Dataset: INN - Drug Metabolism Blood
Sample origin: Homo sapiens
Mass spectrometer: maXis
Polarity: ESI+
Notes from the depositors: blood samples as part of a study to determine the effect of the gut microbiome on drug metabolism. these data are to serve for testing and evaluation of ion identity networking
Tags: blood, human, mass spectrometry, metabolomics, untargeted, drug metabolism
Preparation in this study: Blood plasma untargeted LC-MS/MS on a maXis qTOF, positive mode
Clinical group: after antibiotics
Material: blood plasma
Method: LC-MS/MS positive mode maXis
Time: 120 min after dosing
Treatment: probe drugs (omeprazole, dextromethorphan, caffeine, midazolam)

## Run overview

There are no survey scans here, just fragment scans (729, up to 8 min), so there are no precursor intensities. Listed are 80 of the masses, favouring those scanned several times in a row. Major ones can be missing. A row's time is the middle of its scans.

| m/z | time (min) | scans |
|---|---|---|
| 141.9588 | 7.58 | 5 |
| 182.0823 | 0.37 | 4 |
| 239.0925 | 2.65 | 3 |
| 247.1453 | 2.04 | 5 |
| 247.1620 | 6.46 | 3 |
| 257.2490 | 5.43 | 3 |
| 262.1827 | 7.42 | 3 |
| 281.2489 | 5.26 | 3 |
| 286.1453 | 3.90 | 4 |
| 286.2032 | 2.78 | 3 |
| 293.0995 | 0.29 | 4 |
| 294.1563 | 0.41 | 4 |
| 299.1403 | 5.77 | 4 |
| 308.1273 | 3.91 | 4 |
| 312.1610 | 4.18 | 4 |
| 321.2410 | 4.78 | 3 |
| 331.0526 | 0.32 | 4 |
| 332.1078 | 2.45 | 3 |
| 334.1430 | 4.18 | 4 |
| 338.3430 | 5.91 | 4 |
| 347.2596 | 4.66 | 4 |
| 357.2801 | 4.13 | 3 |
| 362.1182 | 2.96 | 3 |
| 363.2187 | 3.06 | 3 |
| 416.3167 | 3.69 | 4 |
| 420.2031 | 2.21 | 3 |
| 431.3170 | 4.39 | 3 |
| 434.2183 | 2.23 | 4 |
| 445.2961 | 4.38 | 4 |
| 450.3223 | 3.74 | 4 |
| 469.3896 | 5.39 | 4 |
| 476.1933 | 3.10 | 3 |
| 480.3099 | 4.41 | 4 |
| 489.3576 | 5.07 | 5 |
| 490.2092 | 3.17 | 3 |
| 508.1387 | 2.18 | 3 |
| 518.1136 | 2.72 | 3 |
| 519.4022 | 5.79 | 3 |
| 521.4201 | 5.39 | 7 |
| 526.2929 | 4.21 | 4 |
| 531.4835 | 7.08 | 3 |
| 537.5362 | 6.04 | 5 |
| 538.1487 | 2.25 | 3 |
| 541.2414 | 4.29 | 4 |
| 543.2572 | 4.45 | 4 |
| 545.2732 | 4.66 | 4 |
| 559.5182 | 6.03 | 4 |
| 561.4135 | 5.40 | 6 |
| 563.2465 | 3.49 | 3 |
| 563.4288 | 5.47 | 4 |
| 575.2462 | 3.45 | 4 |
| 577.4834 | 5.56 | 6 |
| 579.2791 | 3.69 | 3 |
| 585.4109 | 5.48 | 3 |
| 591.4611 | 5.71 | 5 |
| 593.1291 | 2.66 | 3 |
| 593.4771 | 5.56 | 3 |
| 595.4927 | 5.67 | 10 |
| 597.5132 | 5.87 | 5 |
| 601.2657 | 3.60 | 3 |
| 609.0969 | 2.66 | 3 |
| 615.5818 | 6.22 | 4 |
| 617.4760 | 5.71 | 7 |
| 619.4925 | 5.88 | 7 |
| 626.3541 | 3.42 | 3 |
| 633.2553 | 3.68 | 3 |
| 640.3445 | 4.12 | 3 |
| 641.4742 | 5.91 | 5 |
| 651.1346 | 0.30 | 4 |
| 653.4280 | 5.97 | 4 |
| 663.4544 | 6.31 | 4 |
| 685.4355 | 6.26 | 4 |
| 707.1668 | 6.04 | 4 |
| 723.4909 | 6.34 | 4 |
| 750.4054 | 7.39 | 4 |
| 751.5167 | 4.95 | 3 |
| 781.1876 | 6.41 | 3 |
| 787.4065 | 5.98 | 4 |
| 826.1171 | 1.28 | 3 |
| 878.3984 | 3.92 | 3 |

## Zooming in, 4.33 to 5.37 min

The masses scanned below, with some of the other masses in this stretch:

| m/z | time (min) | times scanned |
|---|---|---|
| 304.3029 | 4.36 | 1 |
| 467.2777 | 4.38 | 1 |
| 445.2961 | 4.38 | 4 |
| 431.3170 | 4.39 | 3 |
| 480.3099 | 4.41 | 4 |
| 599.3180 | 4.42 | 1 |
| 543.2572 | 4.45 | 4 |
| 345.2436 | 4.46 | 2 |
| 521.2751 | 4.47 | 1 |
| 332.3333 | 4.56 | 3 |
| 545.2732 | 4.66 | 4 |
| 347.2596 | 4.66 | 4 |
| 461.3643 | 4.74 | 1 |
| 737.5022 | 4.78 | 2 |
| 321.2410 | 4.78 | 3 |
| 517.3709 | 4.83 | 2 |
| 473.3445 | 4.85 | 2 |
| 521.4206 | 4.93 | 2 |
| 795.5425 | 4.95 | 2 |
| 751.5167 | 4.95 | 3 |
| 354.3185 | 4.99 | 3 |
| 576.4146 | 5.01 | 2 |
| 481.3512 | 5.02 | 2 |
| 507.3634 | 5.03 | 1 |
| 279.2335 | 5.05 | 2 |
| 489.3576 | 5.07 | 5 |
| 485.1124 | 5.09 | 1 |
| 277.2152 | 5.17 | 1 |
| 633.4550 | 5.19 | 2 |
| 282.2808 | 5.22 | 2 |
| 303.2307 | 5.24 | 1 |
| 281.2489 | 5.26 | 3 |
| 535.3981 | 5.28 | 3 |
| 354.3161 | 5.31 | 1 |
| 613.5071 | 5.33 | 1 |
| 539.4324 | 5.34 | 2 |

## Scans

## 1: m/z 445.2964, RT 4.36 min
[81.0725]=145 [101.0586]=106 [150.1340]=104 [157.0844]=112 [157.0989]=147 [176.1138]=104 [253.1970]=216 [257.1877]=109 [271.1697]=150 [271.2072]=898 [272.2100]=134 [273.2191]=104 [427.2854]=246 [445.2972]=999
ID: Tentative composition C27H41O5+.

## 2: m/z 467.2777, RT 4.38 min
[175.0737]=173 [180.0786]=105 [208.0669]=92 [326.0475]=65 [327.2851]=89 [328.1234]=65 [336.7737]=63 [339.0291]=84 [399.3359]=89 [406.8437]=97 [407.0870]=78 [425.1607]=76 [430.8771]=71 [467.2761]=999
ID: Tentative composition C27H40NaO5+. This ion alone may not settle the call.

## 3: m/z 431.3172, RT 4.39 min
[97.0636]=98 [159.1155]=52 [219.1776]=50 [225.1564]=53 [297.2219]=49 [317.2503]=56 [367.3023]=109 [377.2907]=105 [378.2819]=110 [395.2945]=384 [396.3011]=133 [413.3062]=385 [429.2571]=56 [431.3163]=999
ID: Likely CC(CCCC(C)C1CCC2C3C(O)CC4=CC(=O)CCC4(C)C3CCC12C)C(=O)O (C27H42O4, [M+H]+). Confidence 0.71.
Chance of each structure for C27H42O4 [M+H]+: CC(CCCC(C)C1CCC2C3C(O)CC4=CC(=O)CCC4(C)C3CCC12C)C(=O)O (71%); CC12CCC(=O)C=C1CC(CCCCCCC(=O)O)C1C2CCC2(C)C1CCC2(C)O (5%); none of these (24%)
Peaks: 297.2219 C21H29O+; 317.2503 C21H33O2+; 367.3023 C26H39O+ loss of CH2O2 + H2O; 395.2945 C27H39O2+ loss of 2 H2O; 413.3062 C27H41O3+ loss of H2O; 431.3163 precursor

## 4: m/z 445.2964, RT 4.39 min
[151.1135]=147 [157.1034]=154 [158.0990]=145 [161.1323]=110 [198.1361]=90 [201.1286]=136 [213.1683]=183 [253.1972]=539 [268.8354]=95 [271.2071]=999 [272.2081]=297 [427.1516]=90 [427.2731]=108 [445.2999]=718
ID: Ion C27H41O5+, likely [M+H]+ of C27H40O5; structure open. Confidence 0.80.
Chance of each structure for C27H40O5 [M+H]+: CC12CCC3C(CC=C4CC(OC(=O)CCCCCCC(=O)O)CCC43C)C1CCC2=O (39%); none of these (61%)
Peaks: 151.1135 C10H15O+; 161.1323 C12H17+; 201.1286 C14H17O+; 253.1972 C19H25+; 271.2071 C19H27O+; 445.2999 precursor

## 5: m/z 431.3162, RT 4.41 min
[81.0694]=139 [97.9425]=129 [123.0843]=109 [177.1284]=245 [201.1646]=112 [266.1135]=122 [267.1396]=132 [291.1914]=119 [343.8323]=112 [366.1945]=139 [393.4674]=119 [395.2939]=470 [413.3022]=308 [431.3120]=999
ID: Precursor loses 2 H2O to 395.2939. Formula candidates: C22H43N2O6+ 0.10.

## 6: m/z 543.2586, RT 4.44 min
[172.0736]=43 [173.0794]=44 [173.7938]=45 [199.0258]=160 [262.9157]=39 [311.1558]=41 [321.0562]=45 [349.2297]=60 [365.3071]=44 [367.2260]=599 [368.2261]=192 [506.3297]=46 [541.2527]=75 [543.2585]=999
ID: Tentative composition C28H40NaO9+. Confidence 0.80.
Peaks: 173.0794 C6H14NaO4+; 199.0258 C8H7O6+; 367.2260 C22H32NaO3+

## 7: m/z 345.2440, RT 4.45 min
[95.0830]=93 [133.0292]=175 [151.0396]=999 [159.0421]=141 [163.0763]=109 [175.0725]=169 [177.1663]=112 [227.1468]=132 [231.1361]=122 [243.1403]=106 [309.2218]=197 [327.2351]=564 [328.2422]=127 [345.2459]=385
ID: Ion C22H33O3+, likely [M+H]+ of C22H32O3; structure open. Confidence 0.81.
Chance of each structure for C22H32O3 [M+H]+: anacardic acid diene, CCCC=CCC=CCCCCCCCc1cccc(O)c1C(=O)O (39%); CC=CCCCC=CCCCCCCCc1cccc(O)c1C(=O)O (in silico) (3%); none of these (58%)
Peaks: 133.0292 C8H5O2+; 151.0396 C8H7O3+; 163.0763 C10H11O2+; 243.1403 C16H19O2+; 309.2218 C22H29O+ loss of 2 H2O; 327.2351 C22H31O2+ loss of H2O; 345.2459 precursor

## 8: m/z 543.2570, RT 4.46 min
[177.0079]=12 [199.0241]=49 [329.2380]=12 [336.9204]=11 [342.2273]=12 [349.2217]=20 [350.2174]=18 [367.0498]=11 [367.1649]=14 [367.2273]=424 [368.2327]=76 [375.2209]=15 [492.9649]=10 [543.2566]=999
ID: Tentatively CC(=O)C1(OC2OC(C(=O)O)C(O)C(O)C2O)CCC2C3CC(C)C4=CC(=O)CCC4(C)C3CCC21C or a related isomer (C28H40O9, [M+Na]+). Confidence 0.50.
Chance of each structure for C28H40O9 [M+Na]+: CC(=O)C1(OC2OC(C(=O)O)C(O)C(O)C2O)CCC2C3CC(C)C4=CC(=O)CCC4(C)C3CCC21C (41%); CC(=O)C1C(OC2OC(C(=O)O)C(O)C(O)C2O)CC2C3CC(C)C4=CC(=O)CCC4(C)C3CCC21C (14%); none of these (45%)
Peaks: 199.0241 C8H7O6+; 349.2217 C17H33O7+; 543.2566 precursor

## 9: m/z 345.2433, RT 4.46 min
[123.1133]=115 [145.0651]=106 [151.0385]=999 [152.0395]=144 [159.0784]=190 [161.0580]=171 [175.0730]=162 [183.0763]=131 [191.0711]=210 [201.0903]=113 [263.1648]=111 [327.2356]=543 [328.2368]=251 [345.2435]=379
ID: Ion C22H33O3+, likely [M+H]+ of C22H32O3; structure open. Confidence 0.80.
Chance of each structure for C22H32O3 [M+H]+: anacardic acid diene, CCCC=CCC=CCCCCCCCc1cccc(O)c1C(=O)O (22%); none of these (78%)
Peaks: 145.0651 C10H9O+; 151.0385 C8H7O3+; 191.0711 C11H11O3+; 201.0903 C13H13O2+; 263.1648 C16H23O3+ loss of C6H10; 327.2356 C22H31O2+ loss of H2O; 345.2435 precursor

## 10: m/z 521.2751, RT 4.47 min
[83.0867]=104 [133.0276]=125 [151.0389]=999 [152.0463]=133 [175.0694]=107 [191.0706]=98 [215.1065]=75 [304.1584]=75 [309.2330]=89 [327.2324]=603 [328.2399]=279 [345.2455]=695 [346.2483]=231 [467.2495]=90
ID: Comes out with scan 8, and together they fit one molecule, C28H40O9, as [M+Na]+ there and [M+H]+ here. The ion is then C28H41O9+.
Peaks: 83.0867 C6H11+; 133.0276 C8H5O2+; 151.0389 C8H7O3+; 191.0706 C11H11O3+; 215.1065 C14H15O2+; 327.2324 C22H31O2+; 345.2455 C22H33O3+

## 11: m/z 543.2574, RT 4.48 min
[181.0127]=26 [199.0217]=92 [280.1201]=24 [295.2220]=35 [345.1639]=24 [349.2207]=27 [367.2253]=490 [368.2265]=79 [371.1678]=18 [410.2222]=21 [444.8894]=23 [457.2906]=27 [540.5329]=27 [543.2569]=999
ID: Tentative composition C28H40NaO9+. Confidence 0.57.
Peaks: 199.0217 C6H8NaO6+; 367.2253 C22H32NaO3+; 543.2569 precursor

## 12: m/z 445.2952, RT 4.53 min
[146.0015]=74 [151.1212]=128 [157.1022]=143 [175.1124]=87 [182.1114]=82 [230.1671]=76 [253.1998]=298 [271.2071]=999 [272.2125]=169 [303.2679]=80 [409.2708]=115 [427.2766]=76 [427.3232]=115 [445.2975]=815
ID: Tentative composition C27H41O5+. A better scan would help confirm this. Confidence 0.79.
Peaks: 157.1022 C12H13+; 175.1124 C12H15O+; 271.2071 C19H27O+; 303.2679 C21H35O+; 445.2975 precursor

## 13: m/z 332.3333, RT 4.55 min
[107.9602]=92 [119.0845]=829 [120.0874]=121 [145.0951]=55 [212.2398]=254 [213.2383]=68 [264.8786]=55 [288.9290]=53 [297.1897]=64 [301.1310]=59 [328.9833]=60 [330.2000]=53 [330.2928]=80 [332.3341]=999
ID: [M]+ of C23H42N; probably Benzyl-dimethyl-tetradecylammonium, CCCCCCCCCCCCCC[N+](C)(C)Cc1ccccc1 or a near isomer. A better scan would help confirm this. Confidence 0.86.
Peaks: 119.0845 C9H11+; 212.2398 C14H30N+; 332.3341 precursor

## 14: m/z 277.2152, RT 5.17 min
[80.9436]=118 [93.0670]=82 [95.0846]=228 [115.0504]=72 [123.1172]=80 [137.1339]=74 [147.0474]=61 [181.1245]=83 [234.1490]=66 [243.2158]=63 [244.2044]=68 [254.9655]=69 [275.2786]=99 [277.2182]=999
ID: Low-mass fragments fit 137.1339 C10H17+, 123.1172 C9H15+.

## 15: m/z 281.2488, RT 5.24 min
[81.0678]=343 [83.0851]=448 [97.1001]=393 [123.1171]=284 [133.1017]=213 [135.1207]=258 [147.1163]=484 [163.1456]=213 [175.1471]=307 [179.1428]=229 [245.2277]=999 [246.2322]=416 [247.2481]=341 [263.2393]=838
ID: Ion formula C18H33O2+; adduct and structure open. Confidence 1.00.
Peaks: 83.0851 C6H11+; 97.1001 C7H13+; 123.1171 C9H15+; 133.1017 C10H13+; 147.1163 C11H15+; 179.1428 C12H19O+; 245.2277 C18H29+ loss of 2 H2O; 263.2393 C18H31O+ loss of H2O

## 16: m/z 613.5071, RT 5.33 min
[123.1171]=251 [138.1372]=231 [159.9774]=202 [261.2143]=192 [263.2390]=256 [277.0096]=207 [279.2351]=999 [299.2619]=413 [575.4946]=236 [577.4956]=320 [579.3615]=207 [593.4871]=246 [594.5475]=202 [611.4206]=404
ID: Unknown.

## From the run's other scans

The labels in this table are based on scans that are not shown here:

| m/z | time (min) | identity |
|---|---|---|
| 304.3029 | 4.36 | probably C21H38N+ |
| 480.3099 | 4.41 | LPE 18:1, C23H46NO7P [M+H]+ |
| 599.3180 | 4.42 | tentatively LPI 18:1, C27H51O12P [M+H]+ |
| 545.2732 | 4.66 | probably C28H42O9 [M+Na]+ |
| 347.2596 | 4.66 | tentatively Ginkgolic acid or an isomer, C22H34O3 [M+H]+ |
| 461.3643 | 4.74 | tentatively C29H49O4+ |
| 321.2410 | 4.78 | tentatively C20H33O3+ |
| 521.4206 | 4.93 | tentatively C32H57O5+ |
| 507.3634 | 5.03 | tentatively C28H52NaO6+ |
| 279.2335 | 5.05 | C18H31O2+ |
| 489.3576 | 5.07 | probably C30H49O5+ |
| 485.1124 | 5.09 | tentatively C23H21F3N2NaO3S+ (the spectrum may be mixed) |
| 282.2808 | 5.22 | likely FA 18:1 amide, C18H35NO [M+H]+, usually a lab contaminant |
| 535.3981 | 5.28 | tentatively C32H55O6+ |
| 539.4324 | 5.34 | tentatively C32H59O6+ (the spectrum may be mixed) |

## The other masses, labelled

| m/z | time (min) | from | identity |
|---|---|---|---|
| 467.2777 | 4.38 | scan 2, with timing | probably [M+Na]+ of the molecule that gives 445.2961 (C27H40O5) |
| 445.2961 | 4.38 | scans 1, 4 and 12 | probably C27H40O5 [M+H]+ |
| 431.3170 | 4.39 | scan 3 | likely CC(CCCC(C)C1CCC2C3C(O)CC4=CC(=O)CCC4(C)C3CCC12C)C(=O)O, C27H42O4 [M+H]+ |
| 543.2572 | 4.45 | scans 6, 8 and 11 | tentatively CC(=O)C1(OC2OC(C(=O)O)C(O)C(O)C2O)CCC2C3CC(C)C4=CC(=O)CCC4(C)C3CCC21C or an isomer, C28H40O9 [M+Na]+ |
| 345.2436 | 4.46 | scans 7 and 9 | probably C22H32O3 [M+H]+ |
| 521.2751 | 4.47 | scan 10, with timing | probably [M+H]+ of the molecule that gives 543.2572 (C28H40O9) |
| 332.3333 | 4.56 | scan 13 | likely Benzyl-dimethyl-tetradecylammonium or an isomer, C23H42N [M]+, usually a lab contaminant |
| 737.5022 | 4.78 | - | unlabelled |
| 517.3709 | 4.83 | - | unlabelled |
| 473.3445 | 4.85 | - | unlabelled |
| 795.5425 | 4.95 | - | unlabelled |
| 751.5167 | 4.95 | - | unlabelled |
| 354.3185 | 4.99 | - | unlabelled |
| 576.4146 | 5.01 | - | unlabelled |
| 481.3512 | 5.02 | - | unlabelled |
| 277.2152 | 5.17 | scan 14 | unlabelled |
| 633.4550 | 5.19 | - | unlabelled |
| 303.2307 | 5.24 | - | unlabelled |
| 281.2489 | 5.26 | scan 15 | C18H33O2+ |
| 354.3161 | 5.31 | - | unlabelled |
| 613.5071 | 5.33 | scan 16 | unlabelled |

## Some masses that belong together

- At 4.38 min, 2 masses probably come from one molecule, C27H40O5: 445.2961 [M+H]+ and 467.2777 [M+Na]+.
- At 4.45 min, 2 masses probably come from one molecule, tentatively CC(=O)C1(OC2OC(C(=O)O)C(O)C(O)C2O)CCC2C3CC(C)C4=CC(=O)CCC4(C)C3CCC21C or an isomer (C28H40O9): 543.2572 [M+Na]+ and 521.2751 [M+H]+.